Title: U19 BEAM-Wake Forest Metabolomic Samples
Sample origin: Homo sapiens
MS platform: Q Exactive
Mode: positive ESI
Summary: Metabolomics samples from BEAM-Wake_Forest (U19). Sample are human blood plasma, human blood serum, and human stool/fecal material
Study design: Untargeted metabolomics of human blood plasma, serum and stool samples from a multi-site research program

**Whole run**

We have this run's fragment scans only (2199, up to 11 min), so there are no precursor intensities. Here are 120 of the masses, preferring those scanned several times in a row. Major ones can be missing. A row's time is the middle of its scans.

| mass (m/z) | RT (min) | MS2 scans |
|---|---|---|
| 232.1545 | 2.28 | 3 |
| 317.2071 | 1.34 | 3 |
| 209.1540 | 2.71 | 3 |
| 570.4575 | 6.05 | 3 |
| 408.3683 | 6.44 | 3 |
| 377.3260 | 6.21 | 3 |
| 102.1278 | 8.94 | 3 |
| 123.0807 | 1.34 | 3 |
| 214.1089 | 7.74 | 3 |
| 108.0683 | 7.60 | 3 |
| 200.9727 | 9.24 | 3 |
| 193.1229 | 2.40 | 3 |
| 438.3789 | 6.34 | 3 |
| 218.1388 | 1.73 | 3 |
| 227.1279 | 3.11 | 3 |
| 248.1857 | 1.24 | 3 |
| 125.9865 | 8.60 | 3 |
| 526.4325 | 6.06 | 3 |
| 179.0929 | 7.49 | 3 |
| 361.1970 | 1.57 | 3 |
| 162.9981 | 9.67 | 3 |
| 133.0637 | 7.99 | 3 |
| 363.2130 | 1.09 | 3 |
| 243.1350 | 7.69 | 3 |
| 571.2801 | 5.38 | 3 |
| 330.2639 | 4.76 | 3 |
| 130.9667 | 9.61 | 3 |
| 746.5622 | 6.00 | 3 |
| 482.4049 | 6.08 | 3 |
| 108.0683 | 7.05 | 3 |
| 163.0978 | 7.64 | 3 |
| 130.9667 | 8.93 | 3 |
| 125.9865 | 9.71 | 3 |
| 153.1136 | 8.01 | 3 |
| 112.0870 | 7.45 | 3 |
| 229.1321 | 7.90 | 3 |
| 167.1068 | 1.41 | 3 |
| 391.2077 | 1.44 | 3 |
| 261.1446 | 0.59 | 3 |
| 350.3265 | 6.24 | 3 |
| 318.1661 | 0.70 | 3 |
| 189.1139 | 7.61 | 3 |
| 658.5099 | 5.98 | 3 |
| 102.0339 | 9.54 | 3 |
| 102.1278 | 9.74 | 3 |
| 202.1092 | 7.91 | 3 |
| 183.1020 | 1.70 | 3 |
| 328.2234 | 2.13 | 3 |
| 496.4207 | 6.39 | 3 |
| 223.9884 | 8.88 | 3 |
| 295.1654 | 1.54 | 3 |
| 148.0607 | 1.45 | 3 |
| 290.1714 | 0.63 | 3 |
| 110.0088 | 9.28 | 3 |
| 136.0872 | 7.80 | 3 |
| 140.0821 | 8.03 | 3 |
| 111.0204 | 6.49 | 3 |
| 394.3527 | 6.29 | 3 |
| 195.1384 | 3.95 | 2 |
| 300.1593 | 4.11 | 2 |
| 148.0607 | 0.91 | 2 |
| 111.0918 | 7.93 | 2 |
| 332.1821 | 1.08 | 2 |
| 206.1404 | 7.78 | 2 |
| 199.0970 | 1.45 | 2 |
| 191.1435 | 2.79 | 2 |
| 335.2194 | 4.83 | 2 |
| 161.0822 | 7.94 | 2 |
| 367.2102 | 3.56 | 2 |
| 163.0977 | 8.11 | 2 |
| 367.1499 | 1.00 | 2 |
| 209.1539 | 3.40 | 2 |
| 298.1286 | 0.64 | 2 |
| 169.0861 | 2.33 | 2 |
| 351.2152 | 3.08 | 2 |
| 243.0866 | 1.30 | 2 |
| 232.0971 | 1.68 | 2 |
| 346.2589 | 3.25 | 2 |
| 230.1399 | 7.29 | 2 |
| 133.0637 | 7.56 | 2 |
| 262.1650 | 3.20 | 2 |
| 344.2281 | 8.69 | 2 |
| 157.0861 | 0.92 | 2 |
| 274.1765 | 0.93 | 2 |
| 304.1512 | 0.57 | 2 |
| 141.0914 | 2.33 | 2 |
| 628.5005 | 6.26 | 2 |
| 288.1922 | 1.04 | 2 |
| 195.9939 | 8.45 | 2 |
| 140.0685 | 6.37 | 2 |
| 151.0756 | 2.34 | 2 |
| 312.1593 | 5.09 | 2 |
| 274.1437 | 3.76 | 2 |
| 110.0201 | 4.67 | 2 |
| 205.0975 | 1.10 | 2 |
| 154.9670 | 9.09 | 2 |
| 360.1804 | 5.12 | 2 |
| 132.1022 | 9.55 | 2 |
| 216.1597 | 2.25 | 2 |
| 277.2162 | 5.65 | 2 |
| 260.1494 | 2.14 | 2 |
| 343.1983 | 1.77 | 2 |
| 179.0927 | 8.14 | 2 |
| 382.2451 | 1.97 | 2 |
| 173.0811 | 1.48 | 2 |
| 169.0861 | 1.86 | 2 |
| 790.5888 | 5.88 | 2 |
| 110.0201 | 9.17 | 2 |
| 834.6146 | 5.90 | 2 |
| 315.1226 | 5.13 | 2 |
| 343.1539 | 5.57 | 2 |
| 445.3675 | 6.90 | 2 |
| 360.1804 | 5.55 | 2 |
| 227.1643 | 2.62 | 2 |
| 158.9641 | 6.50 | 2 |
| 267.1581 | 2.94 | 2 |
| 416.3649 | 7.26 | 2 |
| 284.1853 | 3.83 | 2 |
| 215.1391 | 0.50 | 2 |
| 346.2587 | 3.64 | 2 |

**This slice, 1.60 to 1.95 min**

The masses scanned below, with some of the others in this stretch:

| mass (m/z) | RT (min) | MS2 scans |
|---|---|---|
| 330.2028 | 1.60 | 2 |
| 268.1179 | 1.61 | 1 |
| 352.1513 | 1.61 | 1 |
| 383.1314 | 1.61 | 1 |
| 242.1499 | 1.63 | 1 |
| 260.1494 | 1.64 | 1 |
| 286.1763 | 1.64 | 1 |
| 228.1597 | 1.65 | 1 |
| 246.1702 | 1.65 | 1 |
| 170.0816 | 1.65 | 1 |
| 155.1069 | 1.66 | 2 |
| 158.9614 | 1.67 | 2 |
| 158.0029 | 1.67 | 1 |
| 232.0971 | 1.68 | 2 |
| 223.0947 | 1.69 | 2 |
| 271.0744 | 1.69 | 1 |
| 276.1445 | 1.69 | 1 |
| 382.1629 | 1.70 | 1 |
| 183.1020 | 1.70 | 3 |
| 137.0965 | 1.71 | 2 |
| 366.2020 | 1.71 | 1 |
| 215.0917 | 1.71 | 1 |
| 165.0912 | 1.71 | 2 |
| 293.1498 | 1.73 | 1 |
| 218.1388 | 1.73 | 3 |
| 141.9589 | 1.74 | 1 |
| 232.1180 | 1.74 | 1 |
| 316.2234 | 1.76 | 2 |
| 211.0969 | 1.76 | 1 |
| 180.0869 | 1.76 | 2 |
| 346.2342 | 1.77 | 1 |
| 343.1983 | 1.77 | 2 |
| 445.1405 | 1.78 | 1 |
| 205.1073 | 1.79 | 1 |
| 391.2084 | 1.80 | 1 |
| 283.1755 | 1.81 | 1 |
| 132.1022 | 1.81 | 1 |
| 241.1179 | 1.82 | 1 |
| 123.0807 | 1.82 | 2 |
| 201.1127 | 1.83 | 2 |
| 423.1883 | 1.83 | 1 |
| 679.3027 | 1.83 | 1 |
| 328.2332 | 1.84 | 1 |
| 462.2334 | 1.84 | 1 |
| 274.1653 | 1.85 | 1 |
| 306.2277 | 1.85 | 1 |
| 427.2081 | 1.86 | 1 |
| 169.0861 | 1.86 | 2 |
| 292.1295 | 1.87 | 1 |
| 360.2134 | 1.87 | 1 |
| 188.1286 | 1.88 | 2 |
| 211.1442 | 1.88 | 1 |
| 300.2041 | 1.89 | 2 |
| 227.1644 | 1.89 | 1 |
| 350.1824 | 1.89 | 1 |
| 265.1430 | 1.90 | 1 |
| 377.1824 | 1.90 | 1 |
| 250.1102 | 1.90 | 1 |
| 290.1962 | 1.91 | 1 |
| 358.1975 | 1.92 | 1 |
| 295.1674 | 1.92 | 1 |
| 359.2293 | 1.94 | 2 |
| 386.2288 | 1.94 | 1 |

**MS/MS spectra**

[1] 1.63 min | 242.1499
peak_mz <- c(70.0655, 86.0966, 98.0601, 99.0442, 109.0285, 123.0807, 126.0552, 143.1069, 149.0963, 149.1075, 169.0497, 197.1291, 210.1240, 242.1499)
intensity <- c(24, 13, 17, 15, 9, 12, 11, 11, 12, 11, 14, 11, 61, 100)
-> Tentative composition C11H20N3O3+. Class: Carboxylic acids and derivatives.

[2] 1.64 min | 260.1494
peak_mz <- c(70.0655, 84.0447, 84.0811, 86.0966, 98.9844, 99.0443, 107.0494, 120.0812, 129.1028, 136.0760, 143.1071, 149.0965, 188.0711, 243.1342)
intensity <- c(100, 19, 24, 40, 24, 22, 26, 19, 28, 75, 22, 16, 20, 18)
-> Likely formula C12H21NO5 ([M+H]+, ion C12H22NO5+).
Chance of each structure for C12H21NO5 [M+H]+: Celgosivir, CCCC(=O)OC1CN2CCC(O)C2C(O)C1O 0.36; none of these 0.64

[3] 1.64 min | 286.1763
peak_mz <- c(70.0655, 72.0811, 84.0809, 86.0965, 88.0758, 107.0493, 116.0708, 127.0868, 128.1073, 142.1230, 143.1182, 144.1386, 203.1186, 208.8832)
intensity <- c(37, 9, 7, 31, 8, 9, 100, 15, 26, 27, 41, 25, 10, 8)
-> Likely formula C13H23N3O4 ([M+H]+, ion C13H24N3O4+). Class: Carboxylic acids and derivatives. A better scan would help confirm this.
Chance of each structure for C13H23N3O4 [M+H]+: Ala-Val-Pro, CC(N)C(=O)NC(C(=O)N1CCCC1C(=O)O)C(C)C 0.42; Val-Ala-Pro, CC(NC(=O)C(N)C(C)C)C(=O)N1CCCC1C(=O)O 0.03; CC(C)CC(N)C(=O)NCC(=O)N1CCCC1C(=O)O 0.03; none of these 0.52

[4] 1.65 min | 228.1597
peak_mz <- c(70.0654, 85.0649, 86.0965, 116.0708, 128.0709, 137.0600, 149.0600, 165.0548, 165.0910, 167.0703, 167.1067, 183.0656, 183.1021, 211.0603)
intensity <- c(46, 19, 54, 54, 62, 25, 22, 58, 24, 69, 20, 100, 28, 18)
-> Tentative composition C12H22NO3+. A better scan would help confirm this.

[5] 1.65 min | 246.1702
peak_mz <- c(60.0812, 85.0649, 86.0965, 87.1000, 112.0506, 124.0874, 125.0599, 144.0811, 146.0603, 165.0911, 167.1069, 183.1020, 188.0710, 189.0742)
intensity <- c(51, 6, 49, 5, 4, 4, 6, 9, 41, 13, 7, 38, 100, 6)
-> The ion is C12H24NO4+. Class: Carboxylic acids and derivatives. A better scan would help confirm this.

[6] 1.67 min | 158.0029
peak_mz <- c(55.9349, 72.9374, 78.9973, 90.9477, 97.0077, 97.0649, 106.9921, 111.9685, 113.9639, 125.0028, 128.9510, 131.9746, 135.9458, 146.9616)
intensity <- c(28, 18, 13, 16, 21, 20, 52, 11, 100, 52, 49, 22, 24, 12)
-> Reads as iron adduct ion (FeC5H10O2+).

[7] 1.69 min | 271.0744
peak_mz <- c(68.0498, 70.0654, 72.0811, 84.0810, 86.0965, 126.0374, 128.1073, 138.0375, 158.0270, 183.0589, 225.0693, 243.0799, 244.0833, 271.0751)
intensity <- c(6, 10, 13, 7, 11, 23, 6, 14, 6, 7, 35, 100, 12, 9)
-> Tentative composition C11H15N2O4S+.

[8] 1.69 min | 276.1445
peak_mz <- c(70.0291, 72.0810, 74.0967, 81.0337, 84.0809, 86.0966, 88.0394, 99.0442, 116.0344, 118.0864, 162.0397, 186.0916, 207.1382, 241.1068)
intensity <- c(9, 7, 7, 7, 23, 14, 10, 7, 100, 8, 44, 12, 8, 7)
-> Likely formula C12H21NO6 ([M+H]+, ion C12H22NO6+). Class: Carboxylic acids and derivatives. A better scan would help confirm this.

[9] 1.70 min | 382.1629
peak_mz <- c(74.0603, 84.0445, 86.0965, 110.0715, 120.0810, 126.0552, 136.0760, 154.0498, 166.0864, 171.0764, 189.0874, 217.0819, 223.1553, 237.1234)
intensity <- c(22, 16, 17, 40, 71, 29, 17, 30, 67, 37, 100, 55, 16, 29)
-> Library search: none. Formula: undetermined. Small ions: 171.0764 C7H11N2O3+, 154.0498 C7H8NO3+, 126.0552 C6H8NO2+, 120.0810 C8H10N+, 110.0715 C5H8N3+. Commonly read as 120.0810 (phenylalanine immonium), 110.0715 (histidine immonium), though other structures fit.

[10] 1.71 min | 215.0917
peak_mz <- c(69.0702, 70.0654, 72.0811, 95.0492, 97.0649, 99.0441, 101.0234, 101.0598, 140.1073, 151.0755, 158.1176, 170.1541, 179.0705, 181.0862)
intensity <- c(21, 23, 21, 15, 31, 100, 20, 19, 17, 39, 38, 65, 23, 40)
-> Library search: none. Formula: undetermined. Precursor loses 2 H2O to 179.0705, CH2O2 + H2O to 151.0755. Small ions: 99.0441 C5H7O2+, 97.0649 C6H9O+, 72.0811 C4H10N+, 70.0654 C4H8N+, 69.0702 C5H9+. Commonly read as 70.0654 (proline immonium), though other structures fit.

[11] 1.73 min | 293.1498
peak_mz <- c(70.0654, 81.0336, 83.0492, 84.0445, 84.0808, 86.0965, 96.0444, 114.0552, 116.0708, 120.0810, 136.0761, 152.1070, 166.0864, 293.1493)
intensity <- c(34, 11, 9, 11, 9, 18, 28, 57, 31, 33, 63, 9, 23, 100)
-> Tentative composition C15H21N2O4+. A better scan would help confirm this.

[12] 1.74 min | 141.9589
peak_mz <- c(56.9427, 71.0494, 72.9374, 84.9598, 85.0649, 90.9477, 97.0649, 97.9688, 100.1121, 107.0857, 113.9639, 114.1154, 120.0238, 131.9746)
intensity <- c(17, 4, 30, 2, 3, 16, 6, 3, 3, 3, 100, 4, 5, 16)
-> Likely inorganic or metal-containing ion.

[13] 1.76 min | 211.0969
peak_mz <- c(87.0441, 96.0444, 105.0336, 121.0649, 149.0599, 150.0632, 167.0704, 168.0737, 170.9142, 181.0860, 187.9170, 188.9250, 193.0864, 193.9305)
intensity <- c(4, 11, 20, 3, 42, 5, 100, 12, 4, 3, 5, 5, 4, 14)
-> Likely formula C11H14O4 ([M+H]+, ion C11H15O4+).

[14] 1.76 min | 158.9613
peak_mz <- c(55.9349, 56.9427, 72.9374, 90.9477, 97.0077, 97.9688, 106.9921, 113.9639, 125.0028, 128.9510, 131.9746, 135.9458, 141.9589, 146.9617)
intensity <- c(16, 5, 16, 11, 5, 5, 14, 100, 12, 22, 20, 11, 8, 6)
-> Likely salt cluster ion.

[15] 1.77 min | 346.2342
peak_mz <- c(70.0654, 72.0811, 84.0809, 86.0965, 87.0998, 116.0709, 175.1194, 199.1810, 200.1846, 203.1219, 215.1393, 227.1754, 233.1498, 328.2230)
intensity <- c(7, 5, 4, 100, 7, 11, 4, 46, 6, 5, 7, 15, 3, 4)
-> [M+H]+ of C16H31N3O5; a weak lead is Leu-Leu-Thr, CC(C)CC(N)C(=O)NC(CC(C)C)C(=O)NC(C(=O)O)C(C)O or something close to it. Class: Polypeptides.

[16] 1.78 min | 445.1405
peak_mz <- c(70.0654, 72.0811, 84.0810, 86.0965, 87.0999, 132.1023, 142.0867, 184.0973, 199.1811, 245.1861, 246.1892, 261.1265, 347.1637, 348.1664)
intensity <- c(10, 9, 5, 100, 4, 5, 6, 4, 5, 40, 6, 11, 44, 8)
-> Tentative composition C15H30N2O9PS+.

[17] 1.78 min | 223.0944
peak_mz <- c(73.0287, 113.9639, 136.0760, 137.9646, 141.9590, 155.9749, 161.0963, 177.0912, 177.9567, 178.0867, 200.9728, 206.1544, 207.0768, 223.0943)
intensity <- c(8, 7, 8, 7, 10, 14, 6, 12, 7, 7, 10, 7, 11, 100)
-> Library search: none. Formula: undetermined. Small ions: 73.0287 C3H5O2+.

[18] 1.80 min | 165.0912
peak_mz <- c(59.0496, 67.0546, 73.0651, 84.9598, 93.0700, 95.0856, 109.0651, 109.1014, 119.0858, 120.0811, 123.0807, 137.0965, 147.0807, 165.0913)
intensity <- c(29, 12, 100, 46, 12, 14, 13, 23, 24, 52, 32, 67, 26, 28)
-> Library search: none. Formula: undetermined. Precursor loses H2O to 147.0807, CO to 137.0965, C2H2O to 123.0807, CH2O2 to 119.0858. Small ions: 137.0965 C9H13O+, 123.0807 C8H11O+, 120.0811 C8H10N+, 73.0651 C4H9O+, 59.0496 C3H7O+. Commonly read as 120.0811 (phenylalanine immonium), though other structures fit.

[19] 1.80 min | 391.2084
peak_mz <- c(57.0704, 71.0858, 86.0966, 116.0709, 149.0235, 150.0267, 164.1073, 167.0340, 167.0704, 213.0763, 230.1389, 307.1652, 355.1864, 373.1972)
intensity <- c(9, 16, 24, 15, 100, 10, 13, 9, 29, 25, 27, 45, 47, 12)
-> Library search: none. Formula: undetermined. Precursor loses H2O to 373.1972. Small ions: 164.1073 C10H14NO+, 116.0709 C5H10NO2+, 86.0966 C5H12N+, 71.0858 C5H11+, 57.0704 C4H9+. Commonly read as 86.0966 (leucine or isoleucine immonium), though other structures fit.

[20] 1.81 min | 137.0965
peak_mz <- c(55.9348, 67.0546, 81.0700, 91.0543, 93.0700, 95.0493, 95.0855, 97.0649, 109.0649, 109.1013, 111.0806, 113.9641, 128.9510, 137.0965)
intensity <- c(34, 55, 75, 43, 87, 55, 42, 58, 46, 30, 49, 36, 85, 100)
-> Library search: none. Formula: undetermined. Precursor loses C2H4 to 109.0649, C2H2O to 95.0855, C3H6 to 95.0493, C2H6O to 91.0543. Small ions: 97.0649 C6H9O+, 95.0493 C6H7O+, 93.0700 C7H9+, 81.0700 C6H9+, 67.0546 C5H7+.

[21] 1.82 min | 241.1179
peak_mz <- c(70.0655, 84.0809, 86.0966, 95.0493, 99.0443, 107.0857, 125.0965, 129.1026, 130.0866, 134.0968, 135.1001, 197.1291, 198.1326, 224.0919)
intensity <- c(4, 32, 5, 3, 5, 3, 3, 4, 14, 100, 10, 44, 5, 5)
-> Likely formula C11H16N2O4 ([M+H]+, ion C11H17N2O4+). Class: Carboxylic acids and derivatives.
Chance of each structure for C11H16N2O4 [M+H]+: NC(CCCCn1cccc1C(=O)O)C(=O)O (in silico) 0.12; none of these 0.88

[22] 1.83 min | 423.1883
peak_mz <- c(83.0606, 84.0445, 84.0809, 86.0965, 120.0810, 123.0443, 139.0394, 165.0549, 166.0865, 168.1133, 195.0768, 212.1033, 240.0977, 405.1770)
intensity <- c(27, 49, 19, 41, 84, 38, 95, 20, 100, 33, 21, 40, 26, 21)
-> Likely formula C19H26N4O7 ([M+H]+, ion C19H27N4O7+).
Chance of each structure for C19H26N4O7 [M+H]+: Gln-Glu-Phe, NC(=O)CCC(N)C(=O)NC(CCC(=O)O)C(=O)NC(Cc1ccccc1)C(=O)O 0.27; Glu-Gln-Phe, NC(=O)CCC(NC(=O)C(N)CCC(=O)O)C(=O)NC(Cc1ccccc1)C(=O)O 0.10; none of these 0.63

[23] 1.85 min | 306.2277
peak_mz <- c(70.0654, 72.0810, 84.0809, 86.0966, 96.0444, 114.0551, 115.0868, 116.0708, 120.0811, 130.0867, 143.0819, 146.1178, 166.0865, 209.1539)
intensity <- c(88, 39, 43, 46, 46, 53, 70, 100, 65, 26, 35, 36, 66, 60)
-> The ion is C15H32NO5+. A better scan would help confirm this.

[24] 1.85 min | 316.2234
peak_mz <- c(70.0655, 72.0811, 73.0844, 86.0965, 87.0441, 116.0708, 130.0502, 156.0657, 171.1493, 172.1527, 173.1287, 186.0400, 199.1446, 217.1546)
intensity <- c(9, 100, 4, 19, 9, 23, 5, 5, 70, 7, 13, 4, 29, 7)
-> Likely CC(C)C(N)C(=O)NC(C(=O)NC(C(=O)O)C(C)C)C(C)C or a close isomer (C15H29N3O4, [M+H]+). Class: Polypeptides.

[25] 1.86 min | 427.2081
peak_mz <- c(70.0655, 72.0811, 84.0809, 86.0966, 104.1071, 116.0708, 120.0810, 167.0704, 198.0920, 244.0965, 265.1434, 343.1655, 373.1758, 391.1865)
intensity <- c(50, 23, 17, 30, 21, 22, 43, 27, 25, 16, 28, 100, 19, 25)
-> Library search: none. Tentative formulas, best first: C20H31N2O8+ 0.20. Precursor loses 2 H2O to 391.1865, 3 H2O to 373.1758. Small ions: 120.0810 C8H10N+, 116.0708 C5H10NO2+, 86.0966 C5H12N+, 72.0811 C4H10N+, 70.0655 C4H8N+. Commonly read as 120.0810 (phenylalanine immonium), 70.0655 (proline immonium), though other structures fit.

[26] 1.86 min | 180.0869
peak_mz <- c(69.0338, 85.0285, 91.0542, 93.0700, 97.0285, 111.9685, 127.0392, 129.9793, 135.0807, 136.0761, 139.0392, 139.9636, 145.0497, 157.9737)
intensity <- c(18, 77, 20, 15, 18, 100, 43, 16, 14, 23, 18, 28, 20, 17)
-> Likely formula C6H10O5 ([M+NH4]+, ion C6H14NO5+). Much of the strong signal is not assigned to this ion.

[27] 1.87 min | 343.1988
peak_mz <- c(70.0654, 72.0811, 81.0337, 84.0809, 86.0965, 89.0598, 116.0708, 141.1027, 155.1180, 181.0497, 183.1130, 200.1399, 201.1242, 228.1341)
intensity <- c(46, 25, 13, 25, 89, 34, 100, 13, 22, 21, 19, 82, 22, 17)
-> Likely formula C15H26N4O5 ([M+H]+, ion C15H27N4O5+).

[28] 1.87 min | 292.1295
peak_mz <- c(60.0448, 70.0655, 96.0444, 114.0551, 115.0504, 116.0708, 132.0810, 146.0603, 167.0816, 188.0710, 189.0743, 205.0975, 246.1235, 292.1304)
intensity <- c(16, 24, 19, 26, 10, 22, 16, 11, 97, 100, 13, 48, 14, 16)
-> Likely NC(CO)C(=O)NC(Cc1c[nH]c2ccccc12)C(=O)O or a close isomer (C14H17N3O4, [M+H]+). Class: Carboxylic acids and derivatives.

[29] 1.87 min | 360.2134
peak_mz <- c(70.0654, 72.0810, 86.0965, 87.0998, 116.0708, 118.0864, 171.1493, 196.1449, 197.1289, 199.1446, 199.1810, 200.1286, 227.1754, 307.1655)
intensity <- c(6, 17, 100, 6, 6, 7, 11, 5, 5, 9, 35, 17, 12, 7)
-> [M+H]+ of C16H29N3O6; a weak lead is Leu-Leu-Asp, CC(C)CC(N)C(=O)NC(CC(C)C)C(=O)NC(CC(=O)O)C(=O)O or something close to it.
Chance of each structure for C16H29N3O6 [M+H]+: Leu-Leu-Asp, CC(C)CC(N)C(=O)NC(CC(C)C)C(=O)NC(CC(=O)O)C(=O)O 0.30; Leu-Ile-Asp, CCC(C)C(NC(=O)C(N)CC(C)C)C(=O)NC(CC(=O)O)C(=O)O 0.07; Ile-Leu-Asp, CCC(C)C(N)C(=O)NC(CC(C)C)C(=O)NC(CC(=O)O)C(=O)O 0.05; Ile-Ile-Asp, CCC(C)C(N)C(=O)NC(C(=O)NC(CC(=O)O)C(=O)O)C(C)CC 0.05; none of these 0.53

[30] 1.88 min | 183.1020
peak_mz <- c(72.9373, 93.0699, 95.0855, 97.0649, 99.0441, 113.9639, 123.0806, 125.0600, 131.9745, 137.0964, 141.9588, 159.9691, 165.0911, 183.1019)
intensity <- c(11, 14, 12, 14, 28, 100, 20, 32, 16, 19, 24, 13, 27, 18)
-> Likely formula C10H14O3 ([M+H]+, ion C10H15O3+).

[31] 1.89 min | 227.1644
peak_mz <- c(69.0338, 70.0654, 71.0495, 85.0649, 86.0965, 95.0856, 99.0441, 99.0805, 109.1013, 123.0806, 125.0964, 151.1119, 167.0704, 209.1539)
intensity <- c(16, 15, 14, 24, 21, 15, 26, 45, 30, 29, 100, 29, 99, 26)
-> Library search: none. Formula: undetermined. Precursor loses H2O to 209.1539. Small ions: 151.1119 C10H15O+, 125.0964 C8H13O+, 123.0806 C8H11O+, 109.1013 C8H13+, 99.0805 C6H11O+.

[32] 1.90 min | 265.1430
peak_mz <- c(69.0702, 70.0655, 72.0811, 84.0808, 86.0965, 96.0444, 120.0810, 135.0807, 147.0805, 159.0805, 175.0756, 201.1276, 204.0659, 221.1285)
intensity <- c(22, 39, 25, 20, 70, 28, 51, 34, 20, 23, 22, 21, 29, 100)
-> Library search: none. Formula: undetermined. Precursor loses CH2O2 + H2O to 201.1276. Small ions: 135.0807 C9H11O+, 120.0810 C8H10N+, 86.0965 C5H12N+, 72.0811 C4H10N+, 70.0655 C4H8N+. Commonly read as 120.0810 (phenylalanine immonium), 86.0965 (leucine or isoleucine immonium), 70.0655 (proline immonium), though other structures fit.

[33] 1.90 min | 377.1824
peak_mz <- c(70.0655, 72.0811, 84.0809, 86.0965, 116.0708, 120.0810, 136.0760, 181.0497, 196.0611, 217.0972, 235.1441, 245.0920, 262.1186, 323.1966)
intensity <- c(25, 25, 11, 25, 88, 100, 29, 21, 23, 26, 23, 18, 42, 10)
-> [M+H]+ of C18H24N4O5; a weak lead is Phe-Asn-Pro, NC(=O)CC(NC(=O)C(N)Cc1ccccc1)C(=O)N1CCCC1C(=O)O or something close to it. Class: Carboxylic acids and derivatives.

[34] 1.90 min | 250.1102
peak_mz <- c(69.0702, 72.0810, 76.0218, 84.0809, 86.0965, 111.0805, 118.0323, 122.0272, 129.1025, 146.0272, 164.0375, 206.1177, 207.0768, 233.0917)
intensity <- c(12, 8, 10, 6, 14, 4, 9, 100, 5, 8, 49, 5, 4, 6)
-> Likely formula C10H19NO4S ([M+H]+, ion C10H20NO4S+). Class: Carboxylic acids and derivatives.
Chance of each structure for C10H19NO4S [M+H]+: N-acetylfelinine*, CC(=O)NC(CSC(C)(C)CCO)C(=O)O 0.17; CC(=O)NC(CSCCC(C)(C)O)C(=O)O 0.04; none of these 0.79

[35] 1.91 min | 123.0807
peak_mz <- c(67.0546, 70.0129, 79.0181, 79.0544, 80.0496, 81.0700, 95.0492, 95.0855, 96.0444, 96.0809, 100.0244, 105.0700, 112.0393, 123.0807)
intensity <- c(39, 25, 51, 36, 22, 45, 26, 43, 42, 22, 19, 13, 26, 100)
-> Likely formula C8H10O ([M+H]+, ion C8H11O+).

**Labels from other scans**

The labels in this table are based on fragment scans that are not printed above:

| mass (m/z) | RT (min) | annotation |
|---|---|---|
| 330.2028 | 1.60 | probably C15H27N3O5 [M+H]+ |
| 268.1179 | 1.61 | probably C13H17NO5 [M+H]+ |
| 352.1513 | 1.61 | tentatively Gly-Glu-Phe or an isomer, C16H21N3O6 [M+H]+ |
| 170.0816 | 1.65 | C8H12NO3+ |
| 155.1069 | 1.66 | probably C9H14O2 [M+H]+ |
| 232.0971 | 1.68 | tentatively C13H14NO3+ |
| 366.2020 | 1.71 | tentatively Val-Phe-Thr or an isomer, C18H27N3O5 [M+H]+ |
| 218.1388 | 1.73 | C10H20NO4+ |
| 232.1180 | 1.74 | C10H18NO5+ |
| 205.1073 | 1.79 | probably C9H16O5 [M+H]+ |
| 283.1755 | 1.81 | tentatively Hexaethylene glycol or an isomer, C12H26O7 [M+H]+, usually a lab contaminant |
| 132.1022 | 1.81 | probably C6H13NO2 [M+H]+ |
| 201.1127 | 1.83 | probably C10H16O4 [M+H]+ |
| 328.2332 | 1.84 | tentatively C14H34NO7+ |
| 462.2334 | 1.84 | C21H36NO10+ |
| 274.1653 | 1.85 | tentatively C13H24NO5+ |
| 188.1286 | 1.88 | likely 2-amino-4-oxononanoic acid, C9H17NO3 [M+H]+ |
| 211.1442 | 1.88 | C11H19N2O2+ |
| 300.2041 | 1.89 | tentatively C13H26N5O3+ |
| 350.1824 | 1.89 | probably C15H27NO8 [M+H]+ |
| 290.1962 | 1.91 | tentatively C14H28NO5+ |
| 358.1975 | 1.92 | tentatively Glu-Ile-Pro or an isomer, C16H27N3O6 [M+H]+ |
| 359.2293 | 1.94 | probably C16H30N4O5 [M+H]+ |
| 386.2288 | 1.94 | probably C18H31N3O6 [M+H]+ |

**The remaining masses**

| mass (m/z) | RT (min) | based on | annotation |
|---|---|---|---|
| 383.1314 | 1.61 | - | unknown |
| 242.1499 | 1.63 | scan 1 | tentatively C11H20N3O3+ |
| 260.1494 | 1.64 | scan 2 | probably C12H21NO5 [M+H]+ |
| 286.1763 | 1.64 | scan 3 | probably C13H23N3O4 [M+H]+ |
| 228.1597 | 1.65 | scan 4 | tentatively C12H22NO3+ |
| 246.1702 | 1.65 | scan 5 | probably C12H24NO4+ |
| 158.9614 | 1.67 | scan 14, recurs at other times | probably a salt cluster ion (perhaps background, or a peak's tail) |
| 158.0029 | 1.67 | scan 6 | probably an iron adduct ion |
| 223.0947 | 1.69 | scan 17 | unknown |
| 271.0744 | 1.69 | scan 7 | tentatively C11H15N2O4S+ |
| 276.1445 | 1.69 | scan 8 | probably C12H21NO6 [M+H]+ |
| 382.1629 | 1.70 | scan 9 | unknown |
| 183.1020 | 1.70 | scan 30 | probably C10H14O3 [M+H]+ |
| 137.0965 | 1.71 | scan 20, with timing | probably [M+H-H2O]+ of the molecule that gives 155.1069 (C9H14O2) |
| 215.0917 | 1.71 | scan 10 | unknown |
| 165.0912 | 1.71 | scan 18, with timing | probably [M+H-H2O]+ of the molecule that gives 183.1020 (C10H14O3) |
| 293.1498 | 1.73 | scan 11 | tentatively C15H21N2O4+ |
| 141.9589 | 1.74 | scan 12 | probably an inorganic or metal-containing ion |
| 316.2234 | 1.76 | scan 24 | likely CC(C)C(N)C(=O)NC(C(=O)NC(C(=O)O)C(C)C)C(C)C or an isomer, C15H29N3O4 [M+H]+ |
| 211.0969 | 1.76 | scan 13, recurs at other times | probably C11H14O4 [M+H]+ (perhaps background, or a peak's tail) |
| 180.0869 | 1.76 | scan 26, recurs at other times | probably C6H10O5 [M+NH4]+ (the spectrum may be mixed) (perhaps background, or a peak's tail) |
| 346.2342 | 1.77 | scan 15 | tentatively Leu-Leu-Thr or an isomer, C16H31N3O5 [M+H]+ |
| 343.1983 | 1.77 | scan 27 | probably C15H26N4O5 [M+H]+ |
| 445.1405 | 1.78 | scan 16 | tentatively C15H30N2O9PS+ |
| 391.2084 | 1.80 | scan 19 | unknown |
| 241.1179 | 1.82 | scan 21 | probably C11H16N2O4 [M+H]+ |
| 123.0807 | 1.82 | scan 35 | probably C8H10O [M+H]+ |
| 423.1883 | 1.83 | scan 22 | probably C19H26N4O7 [M+H]+ |
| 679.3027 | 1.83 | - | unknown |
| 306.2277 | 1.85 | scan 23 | probably C15H32NO5+ |
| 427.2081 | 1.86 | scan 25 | unknown |
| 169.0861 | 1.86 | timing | probably [M+H-2H2O]+ of the molecule that gives 205.1073 (C9H16O5) |
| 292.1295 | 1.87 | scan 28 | likely NC(CO)C(=O)NC(Cc1c[nH]c2ccccc12)C(=O)O or an isomer, C14H17N3O4 [M+H]+ |
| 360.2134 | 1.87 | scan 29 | tentatively Leu-Leu-Asp or an isomer, C16H29N3O6 [M+H]+ |
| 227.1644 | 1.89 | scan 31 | unknown |
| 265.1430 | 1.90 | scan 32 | unknown |
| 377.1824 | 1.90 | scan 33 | tentatively Phe-Asn-Pro or an isomer, C18H24N4O5 [M+H]+ |
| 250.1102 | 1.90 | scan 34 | probably C10H19NO4S [M+H]+ |
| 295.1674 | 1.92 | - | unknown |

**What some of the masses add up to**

- At 1.66 min, 2 masses probably come from one molecule, C9H14O2: 155.1069 [M+H]+ and 137.0965 [M+H-H2O]+.
- At 1.70 min, 2 masses probably come from one molecule, C10H14O3: 183.1020 [M+H]+ and 165.0912 [M+H-H2O]+.
- At 1.79 min, 2 masses probably come from one molecule, C9H16O5: 205.1073 [M+H]+ and 169.0861 [M+H-2H2O]+.